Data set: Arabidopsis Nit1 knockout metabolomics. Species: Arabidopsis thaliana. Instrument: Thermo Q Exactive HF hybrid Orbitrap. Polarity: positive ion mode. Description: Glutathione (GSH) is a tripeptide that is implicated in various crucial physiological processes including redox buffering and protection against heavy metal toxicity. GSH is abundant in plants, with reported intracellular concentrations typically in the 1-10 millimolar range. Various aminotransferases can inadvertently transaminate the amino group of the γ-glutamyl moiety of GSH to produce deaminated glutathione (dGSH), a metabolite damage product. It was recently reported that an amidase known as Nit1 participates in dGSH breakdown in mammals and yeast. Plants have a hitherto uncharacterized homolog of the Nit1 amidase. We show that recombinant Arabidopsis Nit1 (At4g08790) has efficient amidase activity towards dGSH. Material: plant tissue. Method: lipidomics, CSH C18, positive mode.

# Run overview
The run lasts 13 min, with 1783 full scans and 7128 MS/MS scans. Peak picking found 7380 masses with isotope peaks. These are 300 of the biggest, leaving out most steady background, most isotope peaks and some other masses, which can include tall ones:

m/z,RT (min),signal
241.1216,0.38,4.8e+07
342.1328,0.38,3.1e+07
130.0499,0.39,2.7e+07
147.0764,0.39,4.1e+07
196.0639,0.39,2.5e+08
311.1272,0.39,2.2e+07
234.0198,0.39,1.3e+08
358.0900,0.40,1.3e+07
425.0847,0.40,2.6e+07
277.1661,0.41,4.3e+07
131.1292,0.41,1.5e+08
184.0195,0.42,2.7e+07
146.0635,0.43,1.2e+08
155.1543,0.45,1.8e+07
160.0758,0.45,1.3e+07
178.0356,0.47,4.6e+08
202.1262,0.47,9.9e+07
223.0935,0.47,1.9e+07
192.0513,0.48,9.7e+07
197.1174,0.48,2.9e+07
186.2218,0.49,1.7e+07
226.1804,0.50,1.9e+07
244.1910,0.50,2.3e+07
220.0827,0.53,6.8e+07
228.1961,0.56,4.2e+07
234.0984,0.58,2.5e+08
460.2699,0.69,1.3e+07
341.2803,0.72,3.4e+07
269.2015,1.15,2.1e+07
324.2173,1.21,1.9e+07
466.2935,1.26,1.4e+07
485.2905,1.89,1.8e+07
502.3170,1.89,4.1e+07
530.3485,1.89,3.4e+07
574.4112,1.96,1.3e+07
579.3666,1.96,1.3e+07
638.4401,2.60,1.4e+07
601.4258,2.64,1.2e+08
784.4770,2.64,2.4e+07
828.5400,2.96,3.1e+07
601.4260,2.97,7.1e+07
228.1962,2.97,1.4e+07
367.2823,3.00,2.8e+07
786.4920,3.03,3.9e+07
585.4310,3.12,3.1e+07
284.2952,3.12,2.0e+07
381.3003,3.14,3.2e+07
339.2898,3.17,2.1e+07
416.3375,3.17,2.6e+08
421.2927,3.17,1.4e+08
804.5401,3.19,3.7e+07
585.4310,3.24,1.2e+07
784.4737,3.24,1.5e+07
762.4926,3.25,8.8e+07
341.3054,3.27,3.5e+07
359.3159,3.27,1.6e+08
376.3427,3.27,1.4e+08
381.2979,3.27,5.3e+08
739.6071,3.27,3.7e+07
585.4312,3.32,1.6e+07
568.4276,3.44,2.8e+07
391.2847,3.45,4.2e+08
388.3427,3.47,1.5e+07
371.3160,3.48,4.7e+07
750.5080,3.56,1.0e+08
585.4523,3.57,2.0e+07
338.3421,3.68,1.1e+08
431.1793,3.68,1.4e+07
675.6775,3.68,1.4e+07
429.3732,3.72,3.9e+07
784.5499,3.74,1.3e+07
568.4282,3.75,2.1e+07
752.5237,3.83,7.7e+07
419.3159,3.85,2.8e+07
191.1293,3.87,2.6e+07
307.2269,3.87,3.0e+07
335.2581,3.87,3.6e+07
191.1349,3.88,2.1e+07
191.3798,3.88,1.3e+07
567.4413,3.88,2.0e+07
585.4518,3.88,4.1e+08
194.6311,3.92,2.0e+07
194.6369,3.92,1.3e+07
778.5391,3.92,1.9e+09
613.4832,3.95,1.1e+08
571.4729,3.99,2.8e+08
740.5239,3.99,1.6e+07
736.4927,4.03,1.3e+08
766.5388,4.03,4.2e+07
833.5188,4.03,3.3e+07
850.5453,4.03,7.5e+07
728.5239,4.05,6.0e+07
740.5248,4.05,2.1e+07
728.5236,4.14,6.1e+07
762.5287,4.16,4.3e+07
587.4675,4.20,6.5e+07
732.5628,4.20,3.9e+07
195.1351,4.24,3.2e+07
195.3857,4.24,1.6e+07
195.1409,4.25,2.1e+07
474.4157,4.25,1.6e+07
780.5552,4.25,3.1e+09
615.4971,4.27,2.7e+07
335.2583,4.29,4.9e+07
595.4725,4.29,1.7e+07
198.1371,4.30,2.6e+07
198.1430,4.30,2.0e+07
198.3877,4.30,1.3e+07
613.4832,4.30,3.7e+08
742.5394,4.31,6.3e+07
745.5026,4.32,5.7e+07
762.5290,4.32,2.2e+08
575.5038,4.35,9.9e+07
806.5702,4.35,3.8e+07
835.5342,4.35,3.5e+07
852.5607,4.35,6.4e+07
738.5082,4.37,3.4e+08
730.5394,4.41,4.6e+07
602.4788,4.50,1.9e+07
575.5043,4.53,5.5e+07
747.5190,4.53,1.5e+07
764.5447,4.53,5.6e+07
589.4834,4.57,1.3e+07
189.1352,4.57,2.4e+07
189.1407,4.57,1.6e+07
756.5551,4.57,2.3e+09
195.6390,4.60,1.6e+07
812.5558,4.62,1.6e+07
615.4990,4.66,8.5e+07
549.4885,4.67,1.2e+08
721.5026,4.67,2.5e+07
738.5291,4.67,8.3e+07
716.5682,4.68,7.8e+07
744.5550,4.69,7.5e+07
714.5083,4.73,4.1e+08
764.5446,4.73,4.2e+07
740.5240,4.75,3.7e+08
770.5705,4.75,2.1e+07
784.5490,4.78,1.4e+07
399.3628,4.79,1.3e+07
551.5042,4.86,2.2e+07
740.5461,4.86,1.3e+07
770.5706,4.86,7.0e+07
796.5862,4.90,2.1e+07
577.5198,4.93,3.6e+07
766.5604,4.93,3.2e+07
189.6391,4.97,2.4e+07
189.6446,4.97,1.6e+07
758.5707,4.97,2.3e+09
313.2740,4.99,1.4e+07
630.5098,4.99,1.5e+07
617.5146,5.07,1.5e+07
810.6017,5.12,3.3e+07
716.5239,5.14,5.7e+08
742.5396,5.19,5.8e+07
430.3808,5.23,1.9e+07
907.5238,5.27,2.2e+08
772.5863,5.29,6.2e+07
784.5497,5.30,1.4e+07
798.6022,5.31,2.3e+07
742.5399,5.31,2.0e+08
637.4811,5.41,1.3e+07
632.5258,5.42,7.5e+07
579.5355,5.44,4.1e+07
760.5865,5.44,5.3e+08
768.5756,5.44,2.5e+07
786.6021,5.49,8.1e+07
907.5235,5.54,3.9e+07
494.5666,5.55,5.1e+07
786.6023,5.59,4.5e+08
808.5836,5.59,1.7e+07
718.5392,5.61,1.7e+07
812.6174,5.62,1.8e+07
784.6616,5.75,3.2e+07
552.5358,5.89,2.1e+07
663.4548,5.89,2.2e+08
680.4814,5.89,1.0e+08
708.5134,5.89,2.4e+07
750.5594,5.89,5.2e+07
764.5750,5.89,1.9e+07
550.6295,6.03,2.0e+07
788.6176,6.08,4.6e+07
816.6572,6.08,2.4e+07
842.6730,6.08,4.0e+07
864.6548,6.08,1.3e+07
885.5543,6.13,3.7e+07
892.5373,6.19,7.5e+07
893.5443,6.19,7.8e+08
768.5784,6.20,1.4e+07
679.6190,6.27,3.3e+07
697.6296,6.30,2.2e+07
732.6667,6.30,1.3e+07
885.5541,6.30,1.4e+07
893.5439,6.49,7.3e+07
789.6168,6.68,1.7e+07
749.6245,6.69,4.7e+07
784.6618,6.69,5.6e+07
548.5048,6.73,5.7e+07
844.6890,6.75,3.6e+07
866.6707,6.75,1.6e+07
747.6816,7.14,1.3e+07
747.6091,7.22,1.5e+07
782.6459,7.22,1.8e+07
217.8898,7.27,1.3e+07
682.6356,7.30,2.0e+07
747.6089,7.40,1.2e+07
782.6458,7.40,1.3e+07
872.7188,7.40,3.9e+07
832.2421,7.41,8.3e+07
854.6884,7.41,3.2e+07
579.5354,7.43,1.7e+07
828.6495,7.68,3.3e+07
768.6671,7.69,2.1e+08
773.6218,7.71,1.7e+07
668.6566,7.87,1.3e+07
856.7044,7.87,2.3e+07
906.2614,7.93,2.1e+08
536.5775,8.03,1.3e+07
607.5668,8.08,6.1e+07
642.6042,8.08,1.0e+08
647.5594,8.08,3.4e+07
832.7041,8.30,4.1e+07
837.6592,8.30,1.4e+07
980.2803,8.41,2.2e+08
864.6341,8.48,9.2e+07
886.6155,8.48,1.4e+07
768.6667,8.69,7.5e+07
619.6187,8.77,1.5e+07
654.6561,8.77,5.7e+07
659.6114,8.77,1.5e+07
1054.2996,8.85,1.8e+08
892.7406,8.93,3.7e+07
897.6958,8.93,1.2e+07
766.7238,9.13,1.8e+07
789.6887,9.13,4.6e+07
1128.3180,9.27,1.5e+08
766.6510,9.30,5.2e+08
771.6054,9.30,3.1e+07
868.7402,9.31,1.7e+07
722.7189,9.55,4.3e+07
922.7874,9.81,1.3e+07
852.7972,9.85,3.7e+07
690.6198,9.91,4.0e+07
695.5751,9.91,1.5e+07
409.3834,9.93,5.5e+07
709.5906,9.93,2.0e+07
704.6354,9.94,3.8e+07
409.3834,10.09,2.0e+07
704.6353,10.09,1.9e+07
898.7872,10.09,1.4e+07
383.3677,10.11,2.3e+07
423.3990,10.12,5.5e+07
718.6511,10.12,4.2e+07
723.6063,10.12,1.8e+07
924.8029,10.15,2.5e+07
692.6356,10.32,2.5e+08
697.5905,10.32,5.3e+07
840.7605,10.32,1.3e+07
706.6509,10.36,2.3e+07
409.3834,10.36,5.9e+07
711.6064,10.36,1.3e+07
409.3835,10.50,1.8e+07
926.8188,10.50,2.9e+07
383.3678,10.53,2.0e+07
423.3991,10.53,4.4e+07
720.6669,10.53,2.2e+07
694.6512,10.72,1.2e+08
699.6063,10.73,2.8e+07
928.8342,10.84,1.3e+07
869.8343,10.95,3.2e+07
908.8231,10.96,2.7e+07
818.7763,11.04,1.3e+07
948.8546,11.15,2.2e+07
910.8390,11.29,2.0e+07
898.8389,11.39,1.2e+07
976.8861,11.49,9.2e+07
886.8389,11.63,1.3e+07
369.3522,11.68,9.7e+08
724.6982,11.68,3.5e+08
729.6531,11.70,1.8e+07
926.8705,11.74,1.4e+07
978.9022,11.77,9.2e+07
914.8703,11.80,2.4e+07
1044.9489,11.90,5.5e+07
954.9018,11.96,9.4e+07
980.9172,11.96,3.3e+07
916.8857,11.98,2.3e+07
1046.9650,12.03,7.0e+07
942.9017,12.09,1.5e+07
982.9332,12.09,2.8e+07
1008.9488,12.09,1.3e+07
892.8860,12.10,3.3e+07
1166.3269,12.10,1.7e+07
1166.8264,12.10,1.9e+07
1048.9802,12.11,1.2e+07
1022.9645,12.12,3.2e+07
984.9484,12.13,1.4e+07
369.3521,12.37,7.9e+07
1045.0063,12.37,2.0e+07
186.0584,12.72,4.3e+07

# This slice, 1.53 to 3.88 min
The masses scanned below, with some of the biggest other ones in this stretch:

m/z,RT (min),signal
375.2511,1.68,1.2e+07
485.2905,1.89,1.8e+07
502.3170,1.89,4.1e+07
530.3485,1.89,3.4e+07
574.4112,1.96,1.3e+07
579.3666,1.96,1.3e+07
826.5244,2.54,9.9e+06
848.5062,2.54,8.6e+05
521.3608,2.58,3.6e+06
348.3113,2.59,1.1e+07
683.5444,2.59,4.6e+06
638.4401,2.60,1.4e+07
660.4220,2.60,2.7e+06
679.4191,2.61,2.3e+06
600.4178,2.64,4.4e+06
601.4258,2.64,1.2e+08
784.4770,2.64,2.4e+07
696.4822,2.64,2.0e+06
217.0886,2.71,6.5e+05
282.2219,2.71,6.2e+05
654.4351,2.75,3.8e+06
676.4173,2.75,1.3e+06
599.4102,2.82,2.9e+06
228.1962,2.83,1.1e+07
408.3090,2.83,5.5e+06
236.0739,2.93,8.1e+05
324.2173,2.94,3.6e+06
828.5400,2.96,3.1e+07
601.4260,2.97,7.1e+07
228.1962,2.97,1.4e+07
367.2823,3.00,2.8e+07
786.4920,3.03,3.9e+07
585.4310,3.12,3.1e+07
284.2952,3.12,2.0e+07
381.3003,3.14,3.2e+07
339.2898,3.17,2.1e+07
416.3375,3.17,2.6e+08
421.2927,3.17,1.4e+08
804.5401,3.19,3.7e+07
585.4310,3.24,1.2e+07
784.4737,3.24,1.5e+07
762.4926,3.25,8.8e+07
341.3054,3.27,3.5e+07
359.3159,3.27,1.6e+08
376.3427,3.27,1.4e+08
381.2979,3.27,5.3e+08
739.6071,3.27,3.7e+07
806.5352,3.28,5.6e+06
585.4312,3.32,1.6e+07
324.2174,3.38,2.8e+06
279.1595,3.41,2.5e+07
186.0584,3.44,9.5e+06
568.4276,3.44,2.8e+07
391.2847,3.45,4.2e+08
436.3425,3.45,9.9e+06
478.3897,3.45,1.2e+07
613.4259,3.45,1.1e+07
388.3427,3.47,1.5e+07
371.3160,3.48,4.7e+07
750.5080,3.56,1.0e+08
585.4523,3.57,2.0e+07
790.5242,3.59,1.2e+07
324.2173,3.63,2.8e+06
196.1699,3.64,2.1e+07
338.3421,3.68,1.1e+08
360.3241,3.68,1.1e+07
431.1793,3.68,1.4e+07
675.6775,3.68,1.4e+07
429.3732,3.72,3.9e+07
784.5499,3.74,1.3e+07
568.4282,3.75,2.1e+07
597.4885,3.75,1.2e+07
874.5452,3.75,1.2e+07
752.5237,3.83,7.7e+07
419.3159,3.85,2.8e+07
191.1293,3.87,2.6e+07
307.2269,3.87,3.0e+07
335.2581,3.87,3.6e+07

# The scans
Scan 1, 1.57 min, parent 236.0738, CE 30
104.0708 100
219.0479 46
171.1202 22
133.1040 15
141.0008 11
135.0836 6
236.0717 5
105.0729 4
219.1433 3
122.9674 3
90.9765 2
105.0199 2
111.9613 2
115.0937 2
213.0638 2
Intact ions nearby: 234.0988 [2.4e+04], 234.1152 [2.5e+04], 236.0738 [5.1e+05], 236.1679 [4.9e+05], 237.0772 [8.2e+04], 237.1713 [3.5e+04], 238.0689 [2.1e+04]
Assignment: Ion formula probably C12H14NO2S+. Another ion of the same compound would help confirm this.
Fragment ions: 141.0008 C6H5O2S+ (C6H9N lost); 219.0479 C12H11O2S+ (NH3 lost); 236.0717 C12H14NO2S+ precursor

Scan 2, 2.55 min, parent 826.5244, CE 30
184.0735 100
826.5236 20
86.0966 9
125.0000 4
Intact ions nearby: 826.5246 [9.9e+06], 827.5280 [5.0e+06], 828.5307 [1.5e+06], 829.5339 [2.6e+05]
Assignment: Ion formula probably C44H77NO11P+. Another ion of the same compound would help confirm this.
Fragment ions: 86.0966 C5H12N+; 125.0000 C2H6O4P+; 184.0735 C5H15NO4P+; 826.5236 C44H77NO11P+ precursor

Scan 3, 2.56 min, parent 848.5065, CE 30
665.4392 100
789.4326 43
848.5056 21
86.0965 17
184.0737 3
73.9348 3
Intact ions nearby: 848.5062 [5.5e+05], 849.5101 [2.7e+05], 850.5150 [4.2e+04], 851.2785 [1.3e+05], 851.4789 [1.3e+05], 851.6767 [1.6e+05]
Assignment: C44H76NNaO11P+; most likely C44H76NO11P as [M+Na]+. No structure assigned. Likely class: Glycerophospholipids.
Fragment ions: 86.0965 C5H12N+; 789.4326 C41H67NaO11P+ (C3H9N lost); 848.5056 C44H76NNaO11P+ precursor
Structure candidates for C44H76NO11P [M+Na]+, most likely first: CCCCCC=CCC=CCC=CCCCCC(=O)OC(COC(=O)CC=CCC1C(O)CC(O)C1C=CC(O)CCCCC)COP(=O)([O-])OCC[N+](C)(C)C 11%; CCC=CCC=CCC=CCCCCCCCC(=O)OCC(COP(=O)([O-])OCC[N+](C)(C)C)OC(=O)CC=CCC1C(O)CC(O)C1C=CC(O)CCCCC 8%; something else 81%

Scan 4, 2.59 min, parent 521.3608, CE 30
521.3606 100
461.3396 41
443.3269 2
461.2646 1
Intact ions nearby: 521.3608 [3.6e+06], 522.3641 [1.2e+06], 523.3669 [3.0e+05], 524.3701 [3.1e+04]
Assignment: Ion formula probably C32H50NaO4+.
Fragment ions: 461.3396 C30H46NaO2+ (C2H4O2 lost); 521.3606 C32H50NaO4+ precursor

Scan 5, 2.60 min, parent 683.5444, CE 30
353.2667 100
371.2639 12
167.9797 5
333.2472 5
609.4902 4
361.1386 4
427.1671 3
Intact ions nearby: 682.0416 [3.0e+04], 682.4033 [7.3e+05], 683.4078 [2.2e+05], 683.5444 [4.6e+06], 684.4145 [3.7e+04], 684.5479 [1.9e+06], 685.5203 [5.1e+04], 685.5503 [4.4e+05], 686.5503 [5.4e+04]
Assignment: Ion formula probably C38H76NaO8+.
Fragment ions: 353.2667 C19H38NaO4+

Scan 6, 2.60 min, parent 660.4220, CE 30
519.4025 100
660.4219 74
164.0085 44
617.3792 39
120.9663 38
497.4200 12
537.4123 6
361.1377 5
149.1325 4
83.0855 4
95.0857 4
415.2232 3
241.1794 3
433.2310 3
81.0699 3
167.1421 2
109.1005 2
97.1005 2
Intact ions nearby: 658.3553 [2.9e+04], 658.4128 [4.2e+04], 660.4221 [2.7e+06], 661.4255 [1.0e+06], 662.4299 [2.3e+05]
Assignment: A weak lead: PE 27:0;O, C32H64NO9P, [M+Na]+.
Fragment ions: 149.1325 C11H17+; 164.0085 C2H8NNaO4P+; 497.4200 C30H57O5+; 519.4025 C30H56NaO5+; 537.4123 C30H58NaO6+; 617.3792 C30H59NaO9P+ (C2H5N lost); 660.4219 C32H64NNaO9P+ precursor

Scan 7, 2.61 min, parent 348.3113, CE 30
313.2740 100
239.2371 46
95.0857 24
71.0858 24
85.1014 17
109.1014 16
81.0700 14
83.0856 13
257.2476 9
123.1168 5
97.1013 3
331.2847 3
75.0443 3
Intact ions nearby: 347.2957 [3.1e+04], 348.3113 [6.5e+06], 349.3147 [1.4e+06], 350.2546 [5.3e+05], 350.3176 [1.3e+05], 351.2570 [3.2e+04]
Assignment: C19H38O4, seen as [M+NH4]+: MG 16:0. Branching and the place of the chain on the backbone are not determined.
Fragment ions: 71.0858 C5H11+; 75.0443 C3H7O2+; 81.0700 C6H9+; 83.0856 C6H11+; 85.1014 C6H13+; 95.0857 C7H11+; 97.1013 C7H13+; 109.1014 C8H13+; 239.2371 C16H31O+; 257.2476 C16H33O2+ (C3H9NO2 lost); 313.2740 C19H37O3+ (H2O + NH3 lost); 331.2847 C19H39O4+ (NH3 lost)

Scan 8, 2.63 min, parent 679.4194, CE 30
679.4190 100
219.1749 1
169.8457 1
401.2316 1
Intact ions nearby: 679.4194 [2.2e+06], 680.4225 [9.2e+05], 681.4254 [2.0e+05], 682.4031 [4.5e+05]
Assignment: Ion formula probably C39H60NaO8+. A better scan would help confirm this.
Fragment ions: 219.1749 C15H23O+; 401.2316 C24H33O5+; 679.4190 C39H60NaO8+ precursor
Structure candidates for C39H60O8 [M+Na]+, most likely first: CC(C)(C)c1cc(CCC(=O)OCC(CO)(CO)COC(=O)CCc2cc(C(C)(C)C)c(O)c(C(C)(C)C)c2)cc(C(C)(C)C)c1O 30%; something else 70%

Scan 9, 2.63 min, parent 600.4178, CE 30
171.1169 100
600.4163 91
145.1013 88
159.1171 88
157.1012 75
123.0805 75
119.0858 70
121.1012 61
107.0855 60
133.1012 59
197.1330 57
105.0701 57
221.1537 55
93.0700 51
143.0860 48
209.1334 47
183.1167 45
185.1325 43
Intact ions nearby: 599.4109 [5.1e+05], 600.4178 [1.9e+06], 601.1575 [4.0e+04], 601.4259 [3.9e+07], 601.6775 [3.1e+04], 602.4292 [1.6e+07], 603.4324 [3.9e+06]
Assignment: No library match. No formula scored well. Fragments with one fitting formula: 171.1169 C13H15+, 159.1171 C12H15+, 157.1012 C12H13+, 145.1013 C11H13+, 143.0860 C11H11+, 133.1012 C10H13+, 123.0805 C8H11O+, 119.0858 C9H11+, 107.0855 C8H11+, 105.0701 C8H9+, 93.0700 C7H9+.

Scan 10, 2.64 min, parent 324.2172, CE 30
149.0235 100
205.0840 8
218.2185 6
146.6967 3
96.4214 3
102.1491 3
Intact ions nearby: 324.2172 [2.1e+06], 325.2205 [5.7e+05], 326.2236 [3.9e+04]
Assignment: Ion formula probably C18H30NO4+. Likely class: Benzene and substituted derivatives.
Fragment ions: 149.0235 C8H5O3+
Structure candidates for C18H26O4 [M+NH4]+, most likely first: Dipentyl phthalate, CCCCCOC(=O)c1ccccc1C(=O)OCCCCC 10%; something else 90%

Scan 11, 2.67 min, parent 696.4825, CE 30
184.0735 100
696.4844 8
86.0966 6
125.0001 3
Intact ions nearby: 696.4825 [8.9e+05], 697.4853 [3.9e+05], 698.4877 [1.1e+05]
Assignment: A weak lead: PC 27:0;O2, C35H70NO10P, [M+H]+.
Fragment ions: 86.0966 C5H12N+; 184.0735 C5H15NO4P+; 696.4844 C35H71NO10P+ precursor

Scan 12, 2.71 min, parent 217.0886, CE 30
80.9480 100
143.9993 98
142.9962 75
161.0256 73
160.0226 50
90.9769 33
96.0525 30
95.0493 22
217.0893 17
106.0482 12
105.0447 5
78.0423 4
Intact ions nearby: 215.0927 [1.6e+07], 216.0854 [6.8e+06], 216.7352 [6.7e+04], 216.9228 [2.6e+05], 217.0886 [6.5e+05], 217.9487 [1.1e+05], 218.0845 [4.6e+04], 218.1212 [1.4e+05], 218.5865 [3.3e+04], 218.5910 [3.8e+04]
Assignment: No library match. No formula scored well. Precursor loses C4H8 to 161.0256. Fragments with one fitting formula: 95.0493 C6H7O+.

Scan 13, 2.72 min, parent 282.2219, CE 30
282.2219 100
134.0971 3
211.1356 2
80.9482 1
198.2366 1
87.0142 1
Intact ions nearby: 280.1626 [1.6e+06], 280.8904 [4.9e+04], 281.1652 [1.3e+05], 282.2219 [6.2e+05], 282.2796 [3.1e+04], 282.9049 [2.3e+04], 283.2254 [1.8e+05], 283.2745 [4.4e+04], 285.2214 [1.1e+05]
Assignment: Ion formula probably C20H28N+.
Fragment ions: 134.0971 C9H12N+; 211.1356 C15H17N+•; 282.2219 C20H28N+ precursor

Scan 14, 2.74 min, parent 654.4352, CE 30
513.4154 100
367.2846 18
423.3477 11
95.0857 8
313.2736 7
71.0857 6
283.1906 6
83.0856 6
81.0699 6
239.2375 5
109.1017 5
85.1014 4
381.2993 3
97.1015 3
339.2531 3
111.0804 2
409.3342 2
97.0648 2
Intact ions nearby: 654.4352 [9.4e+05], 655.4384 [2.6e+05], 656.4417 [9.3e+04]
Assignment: Ion formula probably C32H65NO10P+.
Fragment ions: 71.0857 C5H11+; 81.0699 C6H9+; 83.0856 C6H11+; 85.1014 C6H13+; 95.0857 C7H11+; 109.1017 C8H13+; 239.2375 C16H31O+; 283.1906 C16H27O4+; 313.2736 C19H37O3+; 367.2846 C22H39O4+; 423.3477 C26H47O4+; 513.4154 C30H57O6+

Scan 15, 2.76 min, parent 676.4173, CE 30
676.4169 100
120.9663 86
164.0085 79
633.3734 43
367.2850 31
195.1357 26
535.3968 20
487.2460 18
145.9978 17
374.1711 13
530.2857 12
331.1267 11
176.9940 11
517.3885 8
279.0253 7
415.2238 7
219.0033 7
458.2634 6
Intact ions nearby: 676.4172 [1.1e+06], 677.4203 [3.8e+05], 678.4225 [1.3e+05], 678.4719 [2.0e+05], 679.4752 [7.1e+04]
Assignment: Ion formula probably C32H64NNaO10P+.
Fragment ions: 145.9978 C2H6NNaO3P+; 164.0085 C2H8NNaO4P+; 195.1357 C10H20NaO2+; 219.0033 C5H9NaO6P+; 279.0253 C7H13NaO8P+; 367.2850 C22H39O4+; 374.1711 C15H30NNaO6P+; 415.2238 C19H37NaO6P+; 530.2857 C24H46NNaO8P+; 535.3968 C30H56NaO6+; 633.3734 C30H59NaO10P+ (C2H5N lost); 676.4169 C32H64NNaO10P+ precursor

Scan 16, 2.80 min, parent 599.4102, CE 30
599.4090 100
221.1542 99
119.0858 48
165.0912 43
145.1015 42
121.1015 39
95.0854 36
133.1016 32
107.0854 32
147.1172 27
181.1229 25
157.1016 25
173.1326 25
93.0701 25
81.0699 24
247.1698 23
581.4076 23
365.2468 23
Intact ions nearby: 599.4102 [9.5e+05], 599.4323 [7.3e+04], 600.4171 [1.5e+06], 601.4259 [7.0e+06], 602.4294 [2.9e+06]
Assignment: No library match. No formula scored well. Fragments with one fitting formula: 173.1326 C13H17+, 165.0912 C10H13O2+, 157.1016 C12H13+, 147.1172 C11H15+, 145.1015 C11H13+, 133.1016 C10H13+, 119.0858 C9H11+, 107.0854 C8H11+, 95.0854 C7H11+, 93.0701 C7H9+, 81.0699 C6H9+.

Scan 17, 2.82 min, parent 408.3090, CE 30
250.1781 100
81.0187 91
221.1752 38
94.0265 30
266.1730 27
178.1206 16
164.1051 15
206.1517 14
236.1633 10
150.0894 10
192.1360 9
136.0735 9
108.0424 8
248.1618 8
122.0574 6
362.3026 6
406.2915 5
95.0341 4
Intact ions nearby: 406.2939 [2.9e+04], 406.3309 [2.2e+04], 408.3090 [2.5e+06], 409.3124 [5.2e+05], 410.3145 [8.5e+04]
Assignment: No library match. Tentative formulas, best first: C22H43NNaO4+ 0.08.

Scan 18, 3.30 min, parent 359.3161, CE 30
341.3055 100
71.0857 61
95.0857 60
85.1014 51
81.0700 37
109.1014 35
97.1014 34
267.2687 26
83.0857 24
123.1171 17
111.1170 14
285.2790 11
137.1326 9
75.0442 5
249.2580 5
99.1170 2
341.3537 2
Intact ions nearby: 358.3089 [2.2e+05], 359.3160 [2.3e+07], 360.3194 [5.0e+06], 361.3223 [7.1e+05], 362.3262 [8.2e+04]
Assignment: Level 3: C21H42O4 | [M+H]+ | MG 18:0 or isomer. The spectrum gives chain length, not branching or attachment site.
Fragment ions: 71.0857 C5H11+; 75.0442 C3H7O2+; 81.0700 C6H9+; 83.0857 C6H11+; 85.1014 C6H13+; 95.0857 C7H11+; 97.1014 C7H13+; 99.1170 C7H15+; 109.1014 C8H13+; 111.1170 C8H15+; 137.1326 C10H17+; 249.2580 C18H33+; 267.2687 C18H35O+ (C3H8O3 lost); 285.2790 C18H37O2+ (C3H6O2 lost); 341.3055 C21H41O3+ (H2O lost)

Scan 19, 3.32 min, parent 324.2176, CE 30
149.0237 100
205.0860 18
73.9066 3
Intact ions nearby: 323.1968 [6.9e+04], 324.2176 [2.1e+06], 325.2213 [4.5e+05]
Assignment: Ion formula probably C18H30NO4+.
Fragment ions: 149.0237 C8H5O3+

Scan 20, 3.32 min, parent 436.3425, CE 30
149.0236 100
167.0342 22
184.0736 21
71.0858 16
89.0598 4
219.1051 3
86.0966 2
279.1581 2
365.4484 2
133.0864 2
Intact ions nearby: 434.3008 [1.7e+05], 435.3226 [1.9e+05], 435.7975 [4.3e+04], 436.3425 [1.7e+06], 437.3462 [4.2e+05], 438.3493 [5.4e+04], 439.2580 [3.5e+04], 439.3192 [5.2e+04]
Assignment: C26H46NO4+; most likely C26H42O4 as [M+NH4]+. No structure assigned.
Fragment ions: 71.0858 C5H11+; 149.0236 C8H5O3+; 167.0342 C8H7O4+
Structure candidates for C26H42O4 [M+NH4]+, most likely first: Dinonyl phthalate, CCCCCCCCCOC(=O)c1ccccc1C(=O)OCCCCCCCCC 11%; Octyl decyl phthalate, CCCCCCCCCCOC(=O)c1ccccc1C(=O)OCCCCCCCC 5%; 1-O-heptyl 2-O-undecyl benzene-1,2-dicarboxylate, CCCCCCCCCCCOC(=O)c1ccccc1C(=O)OCCCCCCC 4%; bis(2-ethylheptyl) benzene-1,2-dicarboxylate, CCCCCC(CC)COC(=O)c1ccccc1C(=O)OCC(CC)CCCCC 3%; something else 77%

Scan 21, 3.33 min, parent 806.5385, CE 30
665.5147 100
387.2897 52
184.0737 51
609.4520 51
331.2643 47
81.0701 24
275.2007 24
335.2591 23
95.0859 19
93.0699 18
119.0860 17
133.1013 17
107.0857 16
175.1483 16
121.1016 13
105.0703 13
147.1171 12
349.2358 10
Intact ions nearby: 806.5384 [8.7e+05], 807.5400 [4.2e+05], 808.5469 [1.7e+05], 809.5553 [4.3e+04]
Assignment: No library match. No formula scored well. Fragments with one fitting formula: 147.1171 C11H15+, 133.1013 C10H13+, 119.0860 C9H11+, 107.0857 C8H11+, 105.0703 C8H9+, 95.0859 C7H11+, 93.0699 C7H9+, 81.0701 C6H9+.

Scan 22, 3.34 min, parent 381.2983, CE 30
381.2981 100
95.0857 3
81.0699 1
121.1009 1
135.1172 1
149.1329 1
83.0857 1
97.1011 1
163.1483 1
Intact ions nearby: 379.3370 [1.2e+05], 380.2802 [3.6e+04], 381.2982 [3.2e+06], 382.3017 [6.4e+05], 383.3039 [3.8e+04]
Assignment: Comes out with scan 18, and the two masses fit one molecule, C21H42O4, as [M+H]+ there and [M+Na]+ here. A weak lead: MG 18:0, C21H42O4, [M+Na]+.
Fragment ions: 81.0699 C6H9+; 83.0857 C6H11+; 95.0857 C7H11+; 97.1011 C7H13+; 149.1329 C11H17+; 163.1483 C12H19+; 381.2981 C21H42NaO4+ precursor

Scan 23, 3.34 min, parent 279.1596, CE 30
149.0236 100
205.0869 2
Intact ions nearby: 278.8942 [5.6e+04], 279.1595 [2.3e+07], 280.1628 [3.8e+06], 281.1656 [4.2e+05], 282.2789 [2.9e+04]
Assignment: [M+H]+ of C16H22O4; a weak lead is Dibutyl phthalate, CCCCOC(=O)c1ccccc1C(=O)OCCCC or something close to it. Likely class: Benzene and substituted derivatives.
Fragment ions: 149.0236 C8H5O3+
Structure candidates for C16H22O4 [M+H]+, most likely first: Dibutyl phthalate, CCCCOC(=O)c1ccccc1C(=O)OCCCC 47%; Diisobutyl phthalate, CC(C)COC(=O)c1ccccc1C(=O)OCC(C)C 5%; Octyl hydrogen phthalate, CCCCCCCCOC(=O)c1ccccc1C(=O)O 4%; something else 44%

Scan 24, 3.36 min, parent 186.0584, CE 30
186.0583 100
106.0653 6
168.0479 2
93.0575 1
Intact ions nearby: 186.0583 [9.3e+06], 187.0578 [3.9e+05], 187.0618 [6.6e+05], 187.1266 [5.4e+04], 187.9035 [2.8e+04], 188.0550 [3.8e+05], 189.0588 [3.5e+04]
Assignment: Ion formula probably C8H12NO2S+. This spectrum alone may not be enough to confirm it.
Fragment ions: 93.0575 C6H7N+•; 106.0653 C7H8N+ (CH4O2S lost); 168.0479 C8H10NOS+ (H2O lost); 186.0583 C8H12NO2S+ precursor

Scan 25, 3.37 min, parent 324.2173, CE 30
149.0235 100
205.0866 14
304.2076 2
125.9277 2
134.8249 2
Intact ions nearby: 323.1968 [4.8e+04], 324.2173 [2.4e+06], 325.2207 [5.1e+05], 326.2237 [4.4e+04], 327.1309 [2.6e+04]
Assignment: [M+NH4]+ of C18H26O4; a weak lead is Dipentyl phthalate, CCCCCOC(=O)c1ccccc1C(=O)OCCCCC or something close to it. Likely class: Benzene and substituted derivatives.
Fragment ions: 149.0235 C8H5O3+
Structure candidates for C18H26O4 [M+NH4]+, most likely first: Dipentyl phthalate, CCCCCOC(=O)c1ccccc1C(=O)OCCCCC 10%; something else 90%

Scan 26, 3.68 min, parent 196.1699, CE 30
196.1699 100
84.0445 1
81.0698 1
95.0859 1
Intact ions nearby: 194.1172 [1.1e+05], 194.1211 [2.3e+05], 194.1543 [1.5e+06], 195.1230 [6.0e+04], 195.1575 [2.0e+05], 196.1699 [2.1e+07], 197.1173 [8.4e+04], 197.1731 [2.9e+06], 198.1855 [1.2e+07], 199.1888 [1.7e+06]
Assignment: Ion formula C12H22NO+; adduct and structure open.
Fragment ions: 81.0698 C6H9+; 84.0445 C4H6NO+; 95.0859 C7H11+; 196.1699 C12H22NO+ precursor

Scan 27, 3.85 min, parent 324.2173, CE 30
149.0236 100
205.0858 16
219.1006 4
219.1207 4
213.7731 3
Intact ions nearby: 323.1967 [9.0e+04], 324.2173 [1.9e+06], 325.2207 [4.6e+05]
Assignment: Ion formula C18H30NO4+; adduct and structure open.
Fragment ions: 149.0236 C8H5O3+

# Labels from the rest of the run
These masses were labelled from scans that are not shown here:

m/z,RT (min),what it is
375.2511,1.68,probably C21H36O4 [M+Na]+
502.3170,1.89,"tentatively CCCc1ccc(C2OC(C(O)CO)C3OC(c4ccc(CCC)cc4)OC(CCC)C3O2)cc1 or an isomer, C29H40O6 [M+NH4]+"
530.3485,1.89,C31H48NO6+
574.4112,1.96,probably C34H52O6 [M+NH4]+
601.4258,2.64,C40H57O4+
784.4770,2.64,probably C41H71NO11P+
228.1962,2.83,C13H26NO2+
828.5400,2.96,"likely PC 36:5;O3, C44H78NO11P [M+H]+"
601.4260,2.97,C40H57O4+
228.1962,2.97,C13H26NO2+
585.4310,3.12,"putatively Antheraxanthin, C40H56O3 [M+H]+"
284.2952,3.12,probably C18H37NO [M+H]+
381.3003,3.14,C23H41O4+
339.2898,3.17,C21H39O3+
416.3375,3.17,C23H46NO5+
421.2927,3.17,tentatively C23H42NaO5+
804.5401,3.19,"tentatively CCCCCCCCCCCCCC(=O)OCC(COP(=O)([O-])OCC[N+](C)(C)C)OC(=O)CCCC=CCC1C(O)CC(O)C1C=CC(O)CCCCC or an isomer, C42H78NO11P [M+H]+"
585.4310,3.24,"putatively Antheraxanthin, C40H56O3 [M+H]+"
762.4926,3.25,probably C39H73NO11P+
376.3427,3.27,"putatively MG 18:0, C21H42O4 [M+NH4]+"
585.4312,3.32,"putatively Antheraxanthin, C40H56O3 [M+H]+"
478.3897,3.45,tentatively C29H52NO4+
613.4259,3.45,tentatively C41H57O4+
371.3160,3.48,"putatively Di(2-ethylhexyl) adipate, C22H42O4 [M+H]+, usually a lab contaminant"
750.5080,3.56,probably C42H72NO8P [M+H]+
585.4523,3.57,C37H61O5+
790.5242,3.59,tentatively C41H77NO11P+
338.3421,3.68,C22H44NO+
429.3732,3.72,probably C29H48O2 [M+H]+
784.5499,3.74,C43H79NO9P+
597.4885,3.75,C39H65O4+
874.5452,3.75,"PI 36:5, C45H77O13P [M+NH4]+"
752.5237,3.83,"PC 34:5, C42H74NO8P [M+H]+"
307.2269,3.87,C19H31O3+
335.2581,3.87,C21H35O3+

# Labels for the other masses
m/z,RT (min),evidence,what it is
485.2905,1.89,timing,probably [M+H]+ of the molecule that gives 502.3170 (C29H40O6)
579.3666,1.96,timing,probably [M+Na]+ of the molecule that gives 574.4112 (C34H52O6)
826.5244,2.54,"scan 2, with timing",probably [M+H]+ of the molecule that gives 848.5062 (C44H76NO11P)
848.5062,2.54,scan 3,probably C44H76NO11P [M+Na]+
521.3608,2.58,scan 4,tentatively C32H50NaO4+
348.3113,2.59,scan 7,"putatively MG 16:0, C19H38O4 [M+NH4]+"
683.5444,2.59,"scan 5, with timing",probably [2M+Na]+ of the molecule that gives 348.3113 (putatively MG 16:0)
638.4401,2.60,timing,probably [M+H]+ of the molecule that gives 660.4220 (tentatively PE 27:0;O)
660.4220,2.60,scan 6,"tentatively PE 27:0;O, C32H64NO9P [M+Na]+"
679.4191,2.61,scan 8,tentatively C39H60NaO8+
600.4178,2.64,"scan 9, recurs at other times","unknown (perhaps background, or a peak's tail)"
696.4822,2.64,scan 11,"tentatively PC 27:0;O2, C35H70NO10P [M+H]+"
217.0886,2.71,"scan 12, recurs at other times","unknown (perhaps background, or a peak's tail)"
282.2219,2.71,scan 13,tentatively C20H28N+
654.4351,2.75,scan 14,tentatively C32H65NO10P+
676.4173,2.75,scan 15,tentatively C32H64NNaO10P+
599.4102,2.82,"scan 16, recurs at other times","unknown (perhaps background, or a peak's tail)"
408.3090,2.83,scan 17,unknown
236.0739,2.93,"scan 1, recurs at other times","tentatively C12H14NO2S+ (perhaps background, or a peak's tail)"
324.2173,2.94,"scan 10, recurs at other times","tentatively C18H30NO4+ (perhaps background, or a peak's tail)"
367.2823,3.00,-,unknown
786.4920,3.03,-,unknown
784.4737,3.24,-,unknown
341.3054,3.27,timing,probably [M+H-H2O]+ of the molecule that gives 376.3427 (putatively MG 18:0)
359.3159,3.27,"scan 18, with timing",probably [M+H]+ of the molecule that gives 376.3427 (putatively MG 18:0)
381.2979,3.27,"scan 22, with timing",probably [M+Na]+ of the molecule that gives 376.3427 (putatively MG 18:0)
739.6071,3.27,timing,probably [2M+Na]+ of the molecule that gives 376.3427 (putatively MG 18:0)
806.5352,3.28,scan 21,unknown
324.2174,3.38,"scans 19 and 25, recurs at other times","tentatively Dipentyl phthalate or an isomer, C18H26O4 [M+NH4]+, usually a lab contaminant (perhaps background, or a peak's tail)"
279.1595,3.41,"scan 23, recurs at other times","tentatively Dibutyl phthalate or an isomer, C16H22O4 [M+H]+, usually a lab contaminant (perhaps background, or a peak's tail)"
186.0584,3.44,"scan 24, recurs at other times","tentatively C8H12NO2S+ (perhaps background, or a peak's tail)"
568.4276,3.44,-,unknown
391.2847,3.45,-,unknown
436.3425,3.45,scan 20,probably C26H42O4 [M+NH4]+
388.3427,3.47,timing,"probably [M+NH4]+ of the molecule that gives 371.3160 (putatively Di(2-ethylhexyl) adipate), usually a lab contaminant"
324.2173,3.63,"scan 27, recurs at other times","C18H30NO4+ (perhaps background, or a peak's tail)"
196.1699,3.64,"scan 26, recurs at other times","C12H22NO+ (perhaps background, or a peak's tail)"
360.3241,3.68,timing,probably [M+Na]+ of the molecule that gives 338.3421 (C22H43NO)
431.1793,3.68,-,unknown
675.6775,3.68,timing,probably [2M+H]+ of the molecule that gives 338.3421 (C22H43NO)
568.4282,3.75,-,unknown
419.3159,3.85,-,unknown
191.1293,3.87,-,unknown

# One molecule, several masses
- At 1.89 min, 2 masses probably come from one molecule, tentatively CCCc1ccc(C2OC(C(O)CO)C3OC(c4ccc(CCC)cc4)OC(CCC)C3O2)cc1 or an isomer (C29H40O6): 502.3170 [M+NH4]+ and 485.2905 [M+H]+.
- At 1.96 min, 2 masses probably come from one molecule, C34H52O6: 574.4112 [M+NH4]+ and 579.3666 [M+Na]+.
- At 2.54 min, 2 masses probably come from one molecule, C44H76NO11P: 848.5062 [M+Na]+ and 826.5244 [M+H]+.
- At 2.59 min, 2 masses probably come from one molecule, putatively MG 16:0 (C19H38O4): 348.3113 [M+NH4]+ and 683.5444 [2M+Na]+.
- At 2.60 min, 2 masses probably come from one molecule, tentatively PE 27:0;O (C32H64NO9P): 660.4220 [M+Na]+ and 638.4401 [M+H]+.
- At 3.27 min, 5 masses probably come from one molecule, putatively MG 18:0 (C21H42O4): 376.3427 [M+NH4]+, 359.3159 [M+H]+, 381.2979 [M+Na]+, 341.3054 [M+H-H2O]+ and 739.6071 [2M+Na]+.
- At 3.48 min, 2 masses probably come from one molecule, putatively Di(2-ethylhexyl) adipate (C22H42O4), usually a lab contaminant: 371.3160 [M+H]+ and 388.3427 [M+NH4]+.
- At 3.68 min, 3 masses probably come from one molecule, C22H43NO: 338.3421 [M+H]+, 360.3241 [M+Na]+ and 675.6775 [2M+H]+.